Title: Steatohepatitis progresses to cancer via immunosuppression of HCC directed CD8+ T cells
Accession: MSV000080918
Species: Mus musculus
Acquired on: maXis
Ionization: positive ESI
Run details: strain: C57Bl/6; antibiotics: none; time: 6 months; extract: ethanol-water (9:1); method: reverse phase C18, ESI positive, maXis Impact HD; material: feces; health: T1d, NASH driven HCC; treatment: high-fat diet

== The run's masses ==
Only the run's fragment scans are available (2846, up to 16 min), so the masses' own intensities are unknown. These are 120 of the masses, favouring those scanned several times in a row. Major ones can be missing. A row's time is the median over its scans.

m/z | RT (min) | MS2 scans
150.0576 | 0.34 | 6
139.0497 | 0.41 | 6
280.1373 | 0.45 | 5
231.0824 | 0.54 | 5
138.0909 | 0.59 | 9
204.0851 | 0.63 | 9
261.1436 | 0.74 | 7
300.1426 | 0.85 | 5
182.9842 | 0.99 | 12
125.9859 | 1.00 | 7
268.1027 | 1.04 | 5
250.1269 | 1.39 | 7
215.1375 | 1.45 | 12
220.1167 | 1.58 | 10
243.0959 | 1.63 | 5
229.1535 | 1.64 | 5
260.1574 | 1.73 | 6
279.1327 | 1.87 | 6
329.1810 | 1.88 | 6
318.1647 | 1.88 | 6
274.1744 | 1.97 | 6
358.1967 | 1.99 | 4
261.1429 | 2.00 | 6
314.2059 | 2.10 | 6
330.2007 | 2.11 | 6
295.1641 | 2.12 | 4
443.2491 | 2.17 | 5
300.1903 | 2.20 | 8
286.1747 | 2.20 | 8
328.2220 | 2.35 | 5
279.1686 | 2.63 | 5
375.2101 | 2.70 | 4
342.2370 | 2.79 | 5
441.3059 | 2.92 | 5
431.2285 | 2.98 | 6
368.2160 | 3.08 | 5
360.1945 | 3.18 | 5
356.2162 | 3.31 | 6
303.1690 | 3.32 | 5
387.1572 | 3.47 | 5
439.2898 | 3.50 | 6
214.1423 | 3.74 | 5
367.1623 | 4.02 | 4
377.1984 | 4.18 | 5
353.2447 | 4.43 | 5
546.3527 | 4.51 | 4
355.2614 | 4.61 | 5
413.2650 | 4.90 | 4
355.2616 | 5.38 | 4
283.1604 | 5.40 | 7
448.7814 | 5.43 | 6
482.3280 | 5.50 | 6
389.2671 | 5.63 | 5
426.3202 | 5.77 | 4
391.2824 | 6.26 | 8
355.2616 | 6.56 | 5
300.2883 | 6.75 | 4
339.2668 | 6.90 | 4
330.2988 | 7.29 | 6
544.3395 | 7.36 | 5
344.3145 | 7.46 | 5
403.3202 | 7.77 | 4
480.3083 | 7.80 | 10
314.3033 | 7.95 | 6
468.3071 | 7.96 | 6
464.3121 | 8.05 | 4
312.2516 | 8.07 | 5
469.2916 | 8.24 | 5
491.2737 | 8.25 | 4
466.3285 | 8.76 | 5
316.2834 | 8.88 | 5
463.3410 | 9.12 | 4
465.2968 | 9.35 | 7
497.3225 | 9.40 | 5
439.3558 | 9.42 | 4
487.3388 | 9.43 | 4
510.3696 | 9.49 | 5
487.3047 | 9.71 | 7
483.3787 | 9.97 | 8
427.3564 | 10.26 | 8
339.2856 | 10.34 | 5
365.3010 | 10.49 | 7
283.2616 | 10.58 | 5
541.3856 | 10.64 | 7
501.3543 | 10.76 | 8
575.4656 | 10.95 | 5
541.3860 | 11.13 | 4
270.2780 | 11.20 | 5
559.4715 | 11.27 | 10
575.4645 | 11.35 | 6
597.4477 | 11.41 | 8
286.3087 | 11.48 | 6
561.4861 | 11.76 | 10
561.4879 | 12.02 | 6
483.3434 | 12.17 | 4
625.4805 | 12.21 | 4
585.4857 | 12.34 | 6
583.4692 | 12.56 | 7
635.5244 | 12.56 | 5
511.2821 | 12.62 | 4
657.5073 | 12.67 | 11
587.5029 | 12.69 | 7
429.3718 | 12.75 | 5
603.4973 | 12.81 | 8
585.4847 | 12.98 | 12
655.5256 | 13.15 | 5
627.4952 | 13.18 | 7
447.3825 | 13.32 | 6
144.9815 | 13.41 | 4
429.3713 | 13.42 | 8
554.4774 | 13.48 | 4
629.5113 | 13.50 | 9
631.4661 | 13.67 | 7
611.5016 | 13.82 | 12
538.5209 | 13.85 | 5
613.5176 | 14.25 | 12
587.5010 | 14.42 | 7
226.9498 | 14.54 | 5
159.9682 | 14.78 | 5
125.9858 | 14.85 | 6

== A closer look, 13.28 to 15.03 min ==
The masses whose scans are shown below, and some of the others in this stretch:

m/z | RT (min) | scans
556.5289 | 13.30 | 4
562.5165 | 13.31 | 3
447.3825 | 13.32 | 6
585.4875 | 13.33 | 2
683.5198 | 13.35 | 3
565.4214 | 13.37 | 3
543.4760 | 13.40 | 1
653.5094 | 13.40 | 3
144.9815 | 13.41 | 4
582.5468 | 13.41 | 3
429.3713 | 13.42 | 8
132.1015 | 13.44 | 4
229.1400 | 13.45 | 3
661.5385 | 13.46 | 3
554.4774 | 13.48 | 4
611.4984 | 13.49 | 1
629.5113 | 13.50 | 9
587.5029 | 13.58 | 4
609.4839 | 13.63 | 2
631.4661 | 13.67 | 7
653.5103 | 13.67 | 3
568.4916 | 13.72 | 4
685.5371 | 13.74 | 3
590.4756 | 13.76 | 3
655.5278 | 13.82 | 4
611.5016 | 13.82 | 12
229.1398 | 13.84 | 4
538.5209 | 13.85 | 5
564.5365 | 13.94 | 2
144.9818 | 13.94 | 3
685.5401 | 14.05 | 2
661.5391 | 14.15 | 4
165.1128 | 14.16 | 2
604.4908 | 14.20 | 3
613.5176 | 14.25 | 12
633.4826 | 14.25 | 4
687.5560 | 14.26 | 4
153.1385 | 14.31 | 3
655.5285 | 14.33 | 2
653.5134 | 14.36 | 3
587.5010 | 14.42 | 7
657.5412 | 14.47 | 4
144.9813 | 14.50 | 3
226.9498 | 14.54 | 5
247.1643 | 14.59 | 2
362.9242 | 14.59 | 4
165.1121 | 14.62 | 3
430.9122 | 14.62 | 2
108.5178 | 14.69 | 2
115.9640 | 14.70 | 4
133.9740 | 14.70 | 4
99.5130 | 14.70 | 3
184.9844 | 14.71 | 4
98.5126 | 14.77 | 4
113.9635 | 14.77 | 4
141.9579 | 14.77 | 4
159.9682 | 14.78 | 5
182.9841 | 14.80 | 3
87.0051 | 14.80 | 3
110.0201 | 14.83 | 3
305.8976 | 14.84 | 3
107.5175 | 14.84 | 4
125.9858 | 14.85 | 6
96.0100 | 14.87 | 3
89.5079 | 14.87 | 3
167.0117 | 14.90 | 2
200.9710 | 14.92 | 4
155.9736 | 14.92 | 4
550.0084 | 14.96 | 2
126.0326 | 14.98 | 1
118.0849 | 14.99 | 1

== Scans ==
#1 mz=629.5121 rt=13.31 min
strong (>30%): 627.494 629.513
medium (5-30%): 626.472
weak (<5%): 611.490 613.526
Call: Ion formula probably C38H70NaO5+. This ion alone may not settle the call.

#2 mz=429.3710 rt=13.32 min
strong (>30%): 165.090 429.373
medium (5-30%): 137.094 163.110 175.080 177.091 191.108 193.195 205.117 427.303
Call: Ion formula C29H49O2+; adduct and structure open.

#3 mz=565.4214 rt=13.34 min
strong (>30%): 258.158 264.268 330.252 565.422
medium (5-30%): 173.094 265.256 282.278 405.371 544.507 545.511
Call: Unassigned.

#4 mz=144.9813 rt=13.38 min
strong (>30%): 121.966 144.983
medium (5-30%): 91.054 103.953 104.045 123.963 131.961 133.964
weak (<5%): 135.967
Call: Reads as inorganic or metal-containing ion. Estimated probability 0.80.

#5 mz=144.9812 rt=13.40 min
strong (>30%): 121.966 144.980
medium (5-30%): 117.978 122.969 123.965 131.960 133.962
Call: Reads as inorganic or metal-containing ion. Estimated probability 0.80.

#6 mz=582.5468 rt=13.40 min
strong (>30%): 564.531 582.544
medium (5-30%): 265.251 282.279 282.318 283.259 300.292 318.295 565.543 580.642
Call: Ion formula probably C36H72NO4+.

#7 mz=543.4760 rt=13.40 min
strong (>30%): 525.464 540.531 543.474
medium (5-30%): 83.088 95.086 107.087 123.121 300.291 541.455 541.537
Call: Ion formula probably C36H63O3+. Some main peaks are unassigned, so the spectrum may be mixed.

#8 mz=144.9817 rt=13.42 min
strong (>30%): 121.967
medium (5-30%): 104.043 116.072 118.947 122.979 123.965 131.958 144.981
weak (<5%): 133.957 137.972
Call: Reads as inorganic or metal-containing ion. Estimated probability 0.80.

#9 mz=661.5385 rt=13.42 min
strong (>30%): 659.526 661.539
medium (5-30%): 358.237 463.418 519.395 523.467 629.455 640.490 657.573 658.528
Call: Ion formula probably C41H73O6+. A better scan would help confirm this.

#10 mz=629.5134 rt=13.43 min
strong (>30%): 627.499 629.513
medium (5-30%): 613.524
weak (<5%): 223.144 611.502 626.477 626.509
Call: Ion formula probably C40H69O5+. A better scan would help confirm this.

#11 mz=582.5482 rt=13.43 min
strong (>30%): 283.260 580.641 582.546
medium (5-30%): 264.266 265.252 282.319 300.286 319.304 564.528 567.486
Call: Unknown.

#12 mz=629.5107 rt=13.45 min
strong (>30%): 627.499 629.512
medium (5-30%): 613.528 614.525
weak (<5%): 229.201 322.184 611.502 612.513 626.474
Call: Ion formula probably C40H69O5+. A better scan would help confirm this.

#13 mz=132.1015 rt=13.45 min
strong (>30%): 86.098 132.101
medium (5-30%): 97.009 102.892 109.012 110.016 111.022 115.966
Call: Ion formula C6H14NO2+; adduct and structure open. A better scan would help confirm this.

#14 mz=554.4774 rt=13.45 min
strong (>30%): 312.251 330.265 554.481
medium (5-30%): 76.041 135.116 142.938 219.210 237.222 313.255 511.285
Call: Ion formula C33H64NO5+; adduct and structure open. A better scan would help confirm this.

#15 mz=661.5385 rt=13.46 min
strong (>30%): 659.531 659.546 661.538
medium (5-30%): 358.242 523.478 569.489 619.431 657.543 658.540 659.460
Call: Ion formula probably C41H73O6+. A better scan would help confirm this. Some main peaks are unassigned, so the spectrum may be mixed.

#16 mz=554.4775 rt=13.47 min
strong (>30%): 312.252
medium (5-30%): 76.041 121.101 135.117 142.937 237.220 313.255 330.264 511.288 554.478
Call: Likely formula C33H63NO5 ([M+H]+, ion C33H64NO5+). Estimated probability 0.94. Likely class: Carboxylic acids and derivatives.
Chance of each structure for C33H63NO5 [M+H]+:
Topostin B-553, CCCCCCCCCCCCCC(CC(=O)NCC(=O)O)OC(=O)CCCCCCCCCCCC(C)C (17%)
CC(C)CCCCCCCCCCCC(=O)OC(CCCCCCCCCCC(C)C)CC(=O)NCC(=O)O (14%)
not listed (69%)
Annotated peaks:
121.101 C9H13+
135.117 C10H15+
237.220 C16H29O+
312.252 C18H34NO3+
330.264 C18H36NO4+
554.478 precursor

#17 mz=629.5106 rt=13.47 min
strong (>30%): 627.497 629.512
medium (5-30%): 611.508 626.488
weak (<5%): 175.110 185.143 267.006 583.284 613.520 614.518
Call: Ion formula probably C40H69O5+. A better scan would help confirm this.

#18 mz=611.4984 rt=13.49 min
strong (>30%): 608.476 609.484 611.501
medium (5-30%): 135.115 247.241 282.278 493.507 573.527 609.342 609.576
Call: Ion formula probably C40H67O4+. A better scan would help confirm this.

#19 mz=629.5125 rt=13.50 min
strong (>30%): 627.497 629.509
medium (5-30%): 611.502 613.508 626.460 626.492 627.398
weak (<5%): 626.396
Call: Ion formula probably C40H69O5+. A better scan would help confirm this.

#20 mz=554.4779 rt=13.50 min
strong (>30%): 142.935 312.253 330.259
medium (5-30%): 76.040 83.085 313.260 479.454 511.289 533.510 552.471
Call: Ion formula C33H64NO5+; adduct and structure open. A better scan would help confirm this. Some main peaks are unassigned, so the spectrum may be mixed.

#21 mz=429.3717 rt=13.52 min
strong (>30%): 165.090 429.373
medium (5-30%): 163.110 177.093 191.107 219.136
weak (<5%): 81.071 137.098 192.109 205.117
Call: Ion formula C29H49O2+; adduct and structure open. A better scan would help confirm this. Estimated probability 0.96.
Annotated peaks:
163.110 C11H15O+
165.090 C10H13O2+
191.107 C12H15O2+
219.136 C14H19O2+
429.373 precursor

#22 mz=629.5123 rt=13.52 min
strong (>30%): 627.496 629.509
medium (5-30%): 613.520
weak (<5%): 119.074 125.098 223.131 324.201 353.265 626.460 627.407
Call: Ion formula probably C40H69O5+. A better scan would help confirm this.

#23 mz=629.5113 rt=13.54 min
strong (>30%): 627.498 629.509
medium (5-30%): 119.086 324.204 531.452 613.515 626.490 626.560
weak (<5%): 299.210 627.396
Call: Ion formula probably C40H69O5+. A better scan would help confirm this.

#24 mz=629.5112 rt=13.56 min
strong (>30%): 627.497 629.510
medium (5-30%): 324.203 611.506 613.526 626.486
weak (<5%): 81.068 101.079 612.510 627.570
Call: Ion formula probably C40H69O5+. A better scan would help confirm this.

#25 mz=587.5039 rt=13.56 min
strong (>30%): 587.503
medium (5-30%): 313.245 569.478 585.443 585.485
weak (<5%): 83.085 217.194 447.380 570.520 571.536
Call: Ion formula probably C38H67O4+. A better scan would help confirm this.

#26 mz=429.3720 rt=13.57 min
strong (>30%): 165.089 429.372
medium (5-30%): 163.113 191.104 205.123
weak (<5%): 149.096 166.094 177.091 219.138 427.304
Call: Ion formula C29H49O2+; adduct and structure open. A better scan would help confirm this. Estimated probability 0.96.
Annotated peaks:
149.096 C10H13O+
165.089 C10H13O2+
177.091 C11H13O2+
219.138 C14H19O2+
429.372 precursor

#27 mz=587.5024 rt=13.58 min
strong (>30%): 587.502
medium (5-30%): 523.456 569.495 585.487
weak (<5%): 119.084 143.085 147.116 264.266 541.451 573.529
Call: Ion formula probably C38H67O4+. A better scan would help confirm this.

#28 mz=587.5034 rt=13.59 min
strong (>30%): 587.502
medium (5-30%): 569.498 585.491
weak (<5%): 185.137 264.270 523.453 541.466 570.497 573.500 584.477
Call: Ion formula probably C38H67O4+. A better scan would help confirm this.

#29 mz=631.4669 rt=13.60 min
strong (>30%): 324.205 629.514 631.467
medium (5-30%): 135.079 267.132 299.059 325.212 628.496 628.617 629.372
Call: Ion formula probably C40H64NaO4+. This ion alone may not settle the call.

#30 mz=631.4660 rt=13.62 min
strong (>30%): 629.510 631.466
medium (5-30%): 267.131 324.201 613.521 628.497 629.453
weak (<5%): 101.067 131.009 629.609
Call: Ion formula probably C40H64NaO4+. This ion alone may not settle the call.

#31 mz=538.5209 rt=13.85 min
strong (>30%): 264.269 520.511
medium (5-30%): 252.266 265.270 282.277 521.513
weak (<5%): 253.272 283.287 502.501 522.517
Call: [M+H]+ of Cer 18:1;O2/16:0, C34H67NO3; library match, given at the level the spectrum supports. Double-bond positions are not determined. Class: ceramide.
Annotated peaks:
264.269 C18H34N+
282.277 C18H36NO+
520.511 C34H66NO2+

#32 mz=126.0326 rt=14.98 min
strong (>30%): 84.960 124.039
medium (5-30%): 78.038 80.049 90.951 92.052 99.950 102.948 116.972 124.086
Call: No annotation.

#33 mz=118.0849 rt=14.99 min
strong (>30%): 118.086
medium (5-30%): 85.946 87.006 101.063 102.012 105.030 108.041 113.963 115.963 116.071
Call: Ion formula probably C5H12NO2+. A better scan would help confirm this.

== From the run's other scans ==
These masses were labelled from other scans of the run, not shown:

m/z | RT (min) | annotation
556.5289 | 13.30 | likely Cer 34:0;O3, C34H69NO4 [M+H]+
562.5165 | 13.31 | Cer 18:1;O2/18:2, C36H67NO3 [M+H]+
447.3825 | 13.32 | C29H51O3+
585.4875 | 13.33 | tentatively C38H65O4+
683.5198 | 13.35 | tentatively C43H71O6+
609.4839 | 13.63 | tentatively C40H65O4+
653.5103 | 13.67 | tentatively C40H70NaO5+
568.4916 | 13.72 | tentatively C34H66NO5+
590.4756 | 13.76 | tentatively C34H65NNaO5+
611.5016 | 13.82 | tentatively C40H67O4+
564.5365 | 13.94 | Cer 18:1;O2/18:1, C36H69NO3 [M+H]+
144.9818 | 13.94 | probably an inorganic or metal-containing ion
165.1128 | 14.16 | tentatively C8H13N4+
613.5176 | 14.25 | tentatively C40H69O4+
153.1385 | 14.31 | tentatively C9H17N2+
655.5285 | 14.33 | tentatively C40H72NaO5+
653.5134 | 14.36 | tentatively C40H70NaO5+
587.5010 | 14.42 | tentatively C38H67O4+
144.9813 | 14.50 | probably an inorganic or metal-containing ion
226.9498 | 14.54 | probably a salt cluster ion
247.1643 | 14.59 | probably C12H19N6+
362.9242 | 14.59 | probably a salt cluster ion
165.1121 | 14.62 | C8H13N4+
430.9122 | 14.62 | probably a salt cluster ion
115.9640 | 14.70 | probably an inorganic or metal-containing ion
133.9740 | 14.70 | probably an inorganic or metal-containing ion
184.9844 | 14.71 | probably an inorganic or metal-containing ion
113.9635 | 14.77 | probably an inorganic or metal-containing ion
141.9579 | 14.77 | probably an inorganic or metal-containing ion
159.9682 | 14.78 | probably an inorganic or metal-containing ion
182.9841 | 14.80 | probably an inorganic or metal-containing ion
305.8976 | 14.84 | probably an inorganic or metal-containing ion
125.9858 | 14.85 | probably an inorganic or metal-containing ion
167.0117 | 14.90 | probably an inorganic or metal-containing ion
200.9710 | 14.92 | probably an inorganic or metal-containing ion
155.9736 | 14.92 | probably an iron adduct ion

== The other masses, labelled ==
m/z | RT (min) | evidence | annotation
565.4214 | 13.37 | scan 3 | unlabelled
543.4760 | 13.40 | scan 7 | tentatively C36H63O3+ (the spectrum may be mixed)
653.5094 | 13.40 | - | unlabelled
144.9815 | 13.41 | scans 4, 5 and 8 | probably an inorganic or metal-containing ion
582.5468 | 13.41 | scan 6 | tentatively C36H72NO4+
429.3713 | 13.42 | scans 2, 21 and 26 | probably C29H49O2+
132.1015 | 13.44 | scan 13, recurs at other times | probably C6H14NO2+ (perhaps background, or a peak's tail)
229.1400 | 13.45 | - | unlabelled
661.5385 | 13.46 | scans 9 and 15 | tentatively C41H73O6+
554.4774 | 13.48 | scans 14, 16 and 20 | probably C33H63NO5 [M+H]+
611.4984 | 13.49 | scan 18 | tentatively C40H67O4+
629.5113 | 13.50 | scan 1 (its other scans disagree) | tentatively C38H70NaO5+
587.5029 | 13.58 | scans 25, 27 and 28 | tentatively C38H67O4+
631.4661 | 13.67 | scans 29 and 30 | tentatively C40H64NaO4+
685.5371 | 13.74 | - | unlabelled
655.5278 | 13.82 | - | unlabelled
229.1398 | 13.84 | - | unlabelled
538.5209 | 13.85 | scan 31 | putatively Cer 18:1;O2/16:0, C34H67NO3 [M+H]+
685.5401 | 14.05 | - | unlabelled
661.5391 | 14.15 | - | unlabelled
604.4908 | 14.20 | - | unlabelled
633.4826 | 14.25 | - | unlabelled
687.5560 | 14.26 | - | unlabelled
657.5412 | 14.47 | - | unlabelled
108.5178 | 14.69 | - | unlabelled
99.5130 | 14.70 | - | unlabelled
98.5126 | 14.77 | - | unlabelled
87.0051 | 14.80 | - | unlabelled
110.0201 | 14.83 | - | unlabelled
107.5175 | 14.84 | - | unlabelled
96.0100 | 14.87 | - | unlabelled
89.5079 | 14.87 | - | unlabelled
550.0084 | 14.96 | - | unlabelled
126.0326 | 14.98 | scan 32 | unlabelled
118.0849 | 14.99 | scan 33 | tentatively C5H12NO2+